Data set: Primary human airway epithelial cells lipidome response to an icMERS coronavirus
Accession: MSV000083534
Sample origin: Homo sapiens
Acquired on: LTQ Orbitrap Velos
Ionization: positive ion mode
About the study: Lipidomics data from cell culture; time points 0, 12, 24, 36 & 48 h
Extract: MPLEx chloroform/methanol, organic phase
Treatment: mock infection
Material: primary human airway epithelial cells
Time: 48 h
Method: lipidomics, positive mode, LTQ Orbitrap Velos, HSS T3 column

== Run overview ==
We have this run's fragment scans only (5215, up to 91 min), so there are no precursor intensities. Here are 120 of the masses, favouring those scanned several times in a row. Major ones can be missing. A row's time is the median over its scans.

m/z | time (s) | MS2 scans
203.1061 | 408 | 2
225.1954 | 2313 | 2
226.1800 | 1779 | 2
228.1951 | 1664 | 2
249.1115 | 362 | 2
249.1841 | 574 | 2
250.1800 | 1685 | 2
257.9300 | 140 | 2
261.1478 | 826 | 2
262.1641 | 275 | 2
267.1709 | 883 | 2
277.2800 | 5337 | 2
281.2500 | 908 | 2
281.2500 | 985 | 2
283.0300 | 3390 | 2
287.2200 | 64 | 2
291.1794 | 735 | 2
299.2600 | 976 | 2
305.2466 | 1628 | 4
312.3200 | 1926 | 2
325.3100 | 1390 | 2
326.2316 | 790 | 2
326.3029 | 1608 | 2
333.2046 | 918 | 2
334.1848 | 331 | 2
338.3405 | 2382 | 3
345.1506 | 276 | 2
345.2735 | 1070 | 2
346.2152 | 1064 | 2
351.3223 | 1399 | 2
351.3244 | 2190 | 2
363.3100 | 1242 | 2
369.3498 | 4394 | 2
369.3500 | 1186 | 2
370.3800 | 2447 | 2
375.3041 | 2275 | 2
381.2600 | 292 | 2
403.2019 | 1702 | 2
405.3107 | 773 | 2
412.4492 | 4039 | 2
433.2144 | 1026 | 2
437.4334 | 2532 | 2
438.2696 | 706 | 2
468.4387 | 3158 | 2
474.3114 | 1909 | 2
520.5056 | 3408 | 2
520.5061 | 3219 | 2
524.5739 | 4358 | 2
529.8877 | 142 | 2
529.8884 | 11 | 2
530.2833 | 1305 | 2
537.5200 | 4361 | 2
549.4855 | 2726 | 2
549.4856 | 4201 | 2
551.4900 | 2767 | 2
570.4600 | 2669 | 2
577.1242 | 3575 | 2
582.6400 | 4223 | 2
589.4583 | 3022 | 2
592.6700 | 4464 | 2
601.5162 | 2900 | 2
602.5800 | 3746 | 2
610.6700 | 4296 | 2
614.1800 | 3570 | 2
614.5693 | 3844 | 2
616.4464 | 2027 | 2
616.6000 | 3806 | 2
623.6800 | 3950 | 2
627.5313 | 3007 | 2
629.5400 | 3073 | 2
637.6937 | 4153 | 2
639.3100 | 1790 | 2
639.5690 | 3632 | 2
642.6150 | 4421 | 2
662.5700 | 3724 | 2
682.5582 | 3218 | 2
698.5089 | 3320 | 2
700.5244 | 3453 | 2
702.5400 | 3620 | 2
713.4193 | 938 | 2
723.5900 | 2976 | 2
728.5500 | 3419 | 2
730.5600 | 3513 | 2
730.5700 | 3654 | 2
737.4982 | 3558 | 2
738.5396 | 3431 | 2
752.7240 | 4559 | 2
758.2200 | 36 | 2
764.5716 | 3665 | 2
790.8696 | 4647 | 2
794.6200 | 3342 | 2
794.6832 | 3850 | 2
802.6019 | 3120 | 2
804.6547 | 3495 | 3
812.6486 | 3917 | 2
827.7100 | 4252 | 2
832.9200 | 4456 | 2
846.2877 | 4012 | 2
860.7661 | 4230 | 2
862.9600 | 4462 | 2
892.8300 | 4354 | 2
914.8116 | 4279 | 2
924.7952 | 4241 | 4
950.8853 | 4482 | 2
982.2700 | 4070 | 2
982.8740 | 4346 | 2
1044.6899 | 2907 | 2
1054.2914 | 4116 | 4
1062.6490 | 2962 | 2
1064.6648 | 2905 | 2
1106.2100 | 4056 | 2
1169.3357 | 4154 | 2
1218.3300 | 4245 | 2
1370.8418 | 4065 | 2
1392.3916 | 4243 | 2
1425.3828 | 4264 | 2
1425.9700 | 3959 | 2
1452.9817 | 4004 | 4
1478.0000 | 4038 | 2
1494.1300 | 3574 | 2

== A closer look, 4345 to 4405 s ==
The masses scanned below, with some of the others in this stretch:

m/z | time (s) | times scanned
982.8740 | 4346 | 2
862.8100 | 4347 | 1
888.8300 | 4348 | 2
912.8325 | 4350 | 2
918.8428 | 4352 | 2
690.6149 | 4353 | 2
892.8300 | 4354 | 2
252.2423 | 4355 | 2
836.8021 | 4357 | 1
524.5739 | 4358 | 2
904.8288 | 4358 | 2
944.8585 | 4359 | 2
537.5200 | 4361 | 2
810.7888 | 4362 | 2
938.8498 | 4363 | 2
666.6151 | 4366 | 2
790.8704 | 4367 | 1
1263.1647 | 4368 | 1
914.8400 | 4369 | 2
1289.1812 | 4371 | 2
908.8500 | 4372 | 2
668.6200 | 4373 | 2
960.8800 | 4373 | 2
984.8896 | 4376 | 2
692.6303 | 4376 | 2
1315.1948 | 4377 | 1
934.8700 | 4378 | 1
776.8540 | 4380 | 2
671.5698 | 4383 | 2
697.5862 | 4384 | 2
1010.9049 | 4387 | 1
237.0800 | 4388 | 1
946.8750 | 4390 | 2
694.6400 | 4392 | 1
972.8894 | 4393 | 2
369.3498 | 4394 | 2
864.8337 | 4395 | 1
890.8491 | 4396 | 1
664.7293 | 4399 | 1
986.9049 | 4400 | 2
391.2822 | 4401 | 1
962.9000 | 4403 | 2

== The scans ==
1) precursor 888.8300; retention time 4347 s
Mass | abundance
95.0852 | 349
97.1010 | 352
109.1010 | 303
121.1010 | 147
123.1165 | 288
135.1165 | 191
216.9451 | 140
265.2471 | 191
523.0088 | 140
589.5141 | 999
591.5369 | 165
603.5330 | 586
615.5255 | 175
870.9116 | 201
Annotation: Best ion formula, uncertain: C57H110NO5+. A better scan would help confirm this.

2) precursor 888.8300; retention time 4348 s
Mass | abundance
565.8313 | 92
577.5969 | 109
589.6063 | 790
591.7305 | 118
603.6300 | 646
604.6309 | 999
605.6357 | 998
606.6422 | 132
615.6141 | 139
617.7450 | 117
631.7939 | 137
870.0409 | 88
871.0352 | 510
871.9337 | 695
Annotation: Best ion formula, uncertain: C57H110NO5+. A better scan would help confirm this.

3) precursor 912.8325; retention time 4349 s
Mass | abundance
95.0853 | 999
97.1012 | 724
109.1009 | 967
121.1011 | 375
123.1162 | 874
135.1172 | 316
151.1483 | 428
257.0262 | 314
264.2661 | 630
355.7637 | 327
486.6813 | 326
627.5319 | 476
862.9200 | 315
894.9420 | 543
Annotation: Low-mass fragments fit 151.1483 C11H19+, 123.1162 C9H15+, 109.1009 C8H13+, 97.1012 C7H13+, 95.0853 C7H11+.

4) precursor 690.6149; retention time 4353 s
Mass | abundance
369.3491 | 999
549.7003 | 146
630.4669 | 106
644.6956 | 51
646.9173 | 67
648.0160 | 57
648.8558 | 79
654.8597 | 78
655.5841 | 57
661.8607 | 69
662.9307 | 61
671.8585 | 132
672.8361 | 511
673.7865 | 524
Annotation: Fragments are those of a cholesteryl ester. Mass fits CE 20:4, C47H76O2, as [M+NH4]+.

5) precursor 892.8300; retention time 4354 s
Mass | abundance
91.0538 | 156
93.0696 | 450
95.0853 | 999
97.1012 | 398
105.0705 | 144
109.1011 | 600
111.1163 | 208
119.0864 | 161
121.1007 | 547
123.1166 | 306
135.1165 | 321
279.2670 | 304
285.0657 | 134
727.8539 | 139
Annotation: Fragments: 121.1007 C9H13+, 109.1011 C8H13+, 95.0853 C7H11+. Best ion formula, uncertain: C56H110NO6+.

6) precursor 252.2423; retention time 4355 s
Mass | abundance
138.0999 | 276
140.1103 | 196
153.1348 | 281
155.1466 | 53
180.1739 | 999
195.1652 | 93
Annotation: Likely formula C15H29N3 ([M+H]+, ion C15H30N3+). A better scan would help confirm this.

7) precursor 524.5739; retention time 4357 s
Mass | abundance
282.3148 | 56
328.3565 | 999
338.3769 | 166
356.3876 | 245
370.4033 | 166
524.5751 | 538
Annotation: Assigned ions: 370.4033 C24H52NO+, 356.3876 C23H50NO+, 338.3769 C23H48N+, 328.3565 C21H46NO+, 282.3148 C19H40N+. Composition C35H74NO+; not identified further. Likely class: Organonitrogen compounds.

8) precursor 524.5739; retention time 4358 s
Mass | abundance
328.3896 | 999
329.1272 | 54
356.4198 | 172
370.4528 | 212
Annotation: Composition C35H74NO+; not identified further. A better scan would help confirm this. Much of the strong signal is not assigned to this ion.

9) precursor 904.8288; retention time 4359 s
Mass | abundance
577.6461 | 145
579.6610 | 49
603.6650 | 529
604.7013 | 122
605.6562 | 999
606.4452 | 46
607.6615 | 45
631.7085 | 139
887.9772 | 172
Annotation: Fragment formulas: 631.7085 C45H91+, 605.6562 C42H85O+. Best ion formula, uncertain: C57H110NO6+.

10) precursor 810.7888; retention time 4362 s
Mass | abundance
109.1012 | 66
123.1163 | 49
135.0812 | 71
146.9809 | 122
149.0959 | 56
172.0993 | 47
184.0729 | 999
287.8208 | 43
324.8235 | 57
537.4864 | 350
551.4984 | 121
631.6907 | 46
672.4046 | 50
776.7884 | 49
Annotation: Low-mass fragments fit 149.0959 C10H13O+, 109.1012 C8H13+.

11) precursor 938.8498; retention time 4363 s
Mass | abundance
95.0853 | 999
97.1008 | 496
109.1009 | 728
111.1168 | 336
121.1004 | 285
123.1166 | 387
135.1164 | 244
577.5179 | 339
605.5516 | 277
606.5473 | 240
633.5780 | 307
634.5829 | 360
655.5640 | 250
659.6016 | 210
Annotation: Best ion formula, uncertain: C61H112NO5+. A better scan would help confirm this.

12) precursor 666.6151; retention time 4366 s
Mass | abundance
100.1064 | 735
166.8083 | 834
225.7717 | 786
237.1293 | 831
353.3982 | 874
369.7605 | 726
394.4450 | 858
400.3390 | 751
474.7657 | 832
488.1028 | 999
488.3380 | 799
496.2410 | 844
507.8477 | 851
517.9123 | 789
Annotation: Best ion formula, uncertain: C45H80NO2+. Another ion of the same compound would help confirm this.

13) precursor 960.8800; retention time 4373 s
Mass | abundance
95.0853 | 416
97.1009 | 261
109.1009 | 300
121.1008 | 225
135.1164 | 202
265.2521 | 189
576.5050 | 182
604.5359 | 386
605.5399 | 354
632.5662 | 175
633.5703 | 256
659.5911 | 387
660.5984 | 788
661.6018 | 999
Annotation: Low-mass fragments fit 135.1164 C10H15+, 121.1008 C9H13+, 109.1009 C8H13+, 97.1009 C7H13+, 95.0853 C7H11+.

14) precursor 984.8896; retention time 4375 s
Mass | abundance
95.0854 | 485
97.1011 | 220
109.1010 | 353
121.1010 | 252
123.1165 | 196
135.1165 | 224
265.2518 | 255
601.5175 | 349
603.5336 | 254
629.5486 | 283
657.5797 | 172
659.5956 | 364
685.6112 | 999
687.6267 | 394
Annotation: Fragment formulas: 687.6267 C45H83O4+, 685.6112 C45H81O4+, 659.5956 C43H79O4+, 95.0854 C7H11+. triacylglycerol; TG 60:4; C63H114O6; [M+NH4]+.

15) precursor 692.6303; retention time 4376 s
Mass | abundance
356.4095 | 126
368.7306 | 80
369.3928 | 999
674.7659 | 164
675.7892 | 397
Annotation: Composition C47H82NO2+; not identified further. A better scan would help confirm this. Much of the strong signal is not assigned to this ion.

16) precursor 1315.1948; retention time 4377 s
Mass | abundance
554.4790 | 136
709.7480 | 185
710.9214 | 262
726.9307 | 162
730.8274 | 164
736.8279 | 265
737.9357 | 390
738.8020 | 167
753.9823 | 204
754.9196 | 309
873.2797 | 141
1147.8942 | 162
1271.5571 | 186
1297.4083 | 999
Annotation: Best ion formula, uncertain: C90H156NO4+. Another ion of the same compound would help confirm this.

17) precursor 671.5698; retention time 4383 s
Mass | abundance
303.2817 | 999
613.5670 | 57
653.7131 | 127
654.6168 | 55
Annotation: Composition C45H76NaO2+; not identified further. A better scan would help confirm this. Much of the strong signal is not assigned to this ion.

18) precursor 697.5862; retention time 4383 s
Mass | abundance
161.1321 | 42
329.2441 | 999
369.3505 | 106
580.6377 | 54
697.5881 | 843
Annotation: Peaks explained: 369.3505 C27H45+, 329.2441 C20H34NaO2+, 161.1321 C12H17+. Likely formula C47H78O2 ([M+Na]+, ion C47H78NaO2+). Likely class: Steroids and steroid derivatives.

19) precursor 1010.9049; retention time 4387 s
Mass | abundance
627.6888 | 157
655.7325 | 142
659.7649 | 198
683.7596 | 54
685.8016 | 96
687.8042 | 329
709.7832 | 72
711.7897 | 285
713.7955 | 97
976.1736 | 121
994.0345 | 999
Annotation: Best ion formula, uncertain: C65H120NO6+.

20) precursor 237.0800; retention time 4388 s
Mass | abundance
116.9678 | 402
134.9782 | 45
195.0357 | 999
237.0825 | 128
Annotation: Reads as inorganic or metal-containing ion.

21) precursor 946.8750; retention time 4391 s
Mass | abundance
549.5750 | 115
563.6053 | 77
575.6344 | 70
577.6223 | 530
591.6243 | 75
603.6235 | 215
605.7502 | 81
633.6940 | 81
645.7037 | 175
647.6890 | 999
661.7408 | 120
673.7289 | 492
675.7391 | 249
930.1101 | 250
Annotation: Best ion formula, uncertain: C60H116NO6+.

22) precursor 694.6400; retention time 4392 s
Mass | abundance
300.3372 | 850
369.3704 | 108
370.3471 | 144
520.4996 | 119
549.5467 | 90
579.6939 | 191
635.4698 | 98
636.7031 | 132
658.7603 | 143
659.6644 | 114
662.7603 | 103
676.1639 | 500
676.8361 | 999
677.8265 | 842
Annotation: Reads as inorganic or metal-containing ion.

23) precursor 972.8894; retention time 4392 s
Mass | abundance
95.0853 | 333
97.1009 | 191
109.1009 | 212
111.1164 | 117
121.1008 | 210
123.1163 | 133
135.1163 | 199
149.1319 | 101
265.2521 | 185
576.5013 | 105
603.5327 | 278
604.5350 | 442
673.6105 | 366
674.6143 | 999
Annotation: Fragments: 673.6105 C44H81O4+, 603.5327 C39H71O4+, 95.0853 C7H11+. Level 3: TG 59:3 | C62H114O6 | [M+NH4]+.

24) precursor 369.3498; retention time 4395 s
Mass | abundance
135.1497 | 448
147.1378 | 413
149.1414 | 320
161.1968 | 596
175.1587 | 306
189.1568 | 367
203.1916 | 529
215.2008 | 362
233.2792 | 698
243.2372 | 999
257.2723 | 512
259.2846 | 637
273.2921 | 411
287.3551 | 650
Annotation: Composition C27H45+; not identified further. A better scan would help confirm this. Much of the strong signal is not assigned to this ion.

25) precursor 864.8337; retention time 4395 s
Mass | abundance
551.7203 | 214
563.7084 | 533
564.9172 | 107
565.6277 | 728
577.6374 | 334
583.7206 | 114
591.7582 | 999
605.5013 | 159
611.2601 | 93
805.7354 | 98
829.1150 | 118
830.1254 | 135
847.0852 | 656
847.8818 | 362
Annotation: Best ion formula, uncertain: C55H110NO5+. A better scan would help confirm this.

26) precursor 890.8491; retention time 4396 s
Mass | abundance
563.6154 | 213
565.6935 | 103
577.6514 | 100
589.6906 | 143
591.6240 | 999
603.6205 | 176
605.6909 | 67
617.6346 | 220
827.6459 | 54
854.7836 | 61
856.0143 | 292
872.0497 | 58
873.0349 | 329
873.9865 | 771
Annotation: Best ion formula, uncertain: C57H112NO5+. A better scan would help confirm this.

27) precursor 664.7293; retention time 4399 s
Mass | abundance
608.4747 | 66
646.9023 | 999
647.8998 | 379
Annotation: Reads as inorganic or metal-containing ion.

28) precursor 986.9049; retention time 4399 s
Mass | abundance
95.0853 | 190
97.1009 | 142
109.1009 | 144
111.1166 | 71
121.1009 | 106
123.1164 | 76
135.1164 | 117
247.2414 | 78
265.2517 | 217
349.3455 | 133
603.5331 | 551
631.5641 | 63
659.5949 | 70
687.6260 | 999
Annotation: Fragments: 687.6260 C45H83O4+, 603.5331 C39H71O4+, 265.2517 C18H33O+, 109.1009 C8H13+, 97.1009 C7H13+, 95.0853 C7H11+. triacylglycerol; TG 60:3; C63H116O6; [M+NH4]+.

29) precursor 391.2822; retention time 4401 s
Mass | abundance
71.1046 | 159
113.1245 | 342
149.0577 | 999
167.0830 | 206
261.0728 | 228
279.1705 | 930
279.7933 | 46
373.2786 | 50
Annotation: Best ion formula, uncertain: C24H39O4+. A better scan would help confirm this. Much of the strong signal is not assigned to this ion.

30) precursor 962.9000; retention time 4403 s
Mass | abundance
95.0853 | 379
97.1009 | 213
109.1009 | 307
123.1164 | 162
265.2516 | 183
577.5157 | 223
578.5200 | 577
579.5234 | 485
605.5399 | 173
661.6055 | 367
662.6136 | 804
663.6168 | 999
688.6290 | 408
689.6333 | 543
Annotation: Best ion formula, uncertain: C61H118NO6+. What was isolated is the M+2 isotope of that ion.

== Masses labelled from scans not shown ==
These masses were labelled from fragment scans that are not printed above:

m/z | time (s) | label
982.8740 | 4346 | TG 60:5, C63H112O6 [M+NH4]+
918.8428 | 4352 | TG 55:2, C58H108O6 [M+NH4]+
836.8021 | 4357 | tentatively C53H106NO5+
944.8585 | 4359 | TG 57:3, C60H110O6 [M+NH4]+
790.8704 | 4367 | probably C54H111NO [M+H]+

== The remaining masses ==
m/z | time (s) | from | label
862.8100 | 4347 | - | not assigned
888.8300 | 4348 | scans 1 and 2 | tentatively C57H110NO5+
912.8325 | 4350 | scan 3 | not assigned
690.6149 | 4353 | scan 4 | CE 20:4, C47H76O2 [M+NH4]+
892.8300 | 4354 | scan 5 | tentatively C56H110NO6+
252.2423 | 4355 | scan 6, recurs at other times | probably C15H29N3 [M+H]+ (perhaps background, or a peak's tail)
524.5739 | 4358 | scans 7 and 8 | C35H74NO+
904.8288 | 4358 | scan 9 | tentatively C57H110NO6+
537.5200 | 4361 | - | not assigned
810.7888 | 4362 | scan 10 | not assigned
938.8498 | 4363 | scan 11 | tentatively C61H112NO5+
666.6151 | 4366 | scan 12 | tentatively C45H80NO2+
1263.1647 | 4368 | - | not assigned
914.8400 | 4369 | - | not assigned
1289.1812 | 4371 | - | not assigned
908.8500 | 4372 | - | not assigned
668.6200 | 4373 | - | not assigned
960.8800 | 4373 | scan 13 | not assigned
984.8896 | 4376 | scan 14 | TG 60:4, C63H114O6 [M+NH4]+
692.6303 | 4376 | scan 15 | probably C47H82NO2+ (the spectrum may be mixed)
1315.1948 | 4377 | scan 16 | tentatively C90H156NO4+
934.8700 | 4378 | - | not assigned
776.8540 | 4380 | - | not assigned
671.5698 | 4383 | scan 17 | probably C45H76NaO2+ (the spectrum may be mixed)
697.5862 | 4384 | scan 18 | probably C47H78O2 [M+Na]+
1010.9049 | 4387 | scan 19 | tentatively C65H120NO6+
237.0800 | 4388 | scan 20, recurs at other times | probably an inorganic or metal-containing ion (perhaps background, or a peak's tail)
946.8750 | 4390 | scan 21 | tentatively C60H116NO6+
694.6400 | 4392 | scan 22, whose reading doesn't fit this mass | not assigned
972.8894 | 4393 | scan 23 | TG 59:3, C62H114O6 [M+NH4]+
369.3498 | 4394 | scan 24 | probably C27H45+ (the spectrum may be mixed)
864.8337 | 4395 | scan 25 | tentatively C55H110NO5+
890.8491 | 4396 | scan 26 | tentatively C57H112NO5+
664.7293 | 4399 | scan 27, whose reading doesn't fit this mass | not assigned
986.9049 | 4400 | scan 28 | TG 60:3, C63H116O6 [M+NH4]+
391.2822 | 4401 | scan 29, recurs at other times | tentatively C24H39O4+ (the spectrum may be mixed) (perhaps background, or a peak's tail)
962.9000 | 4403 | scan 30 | perhaps an isotope peak of C61H118NO6+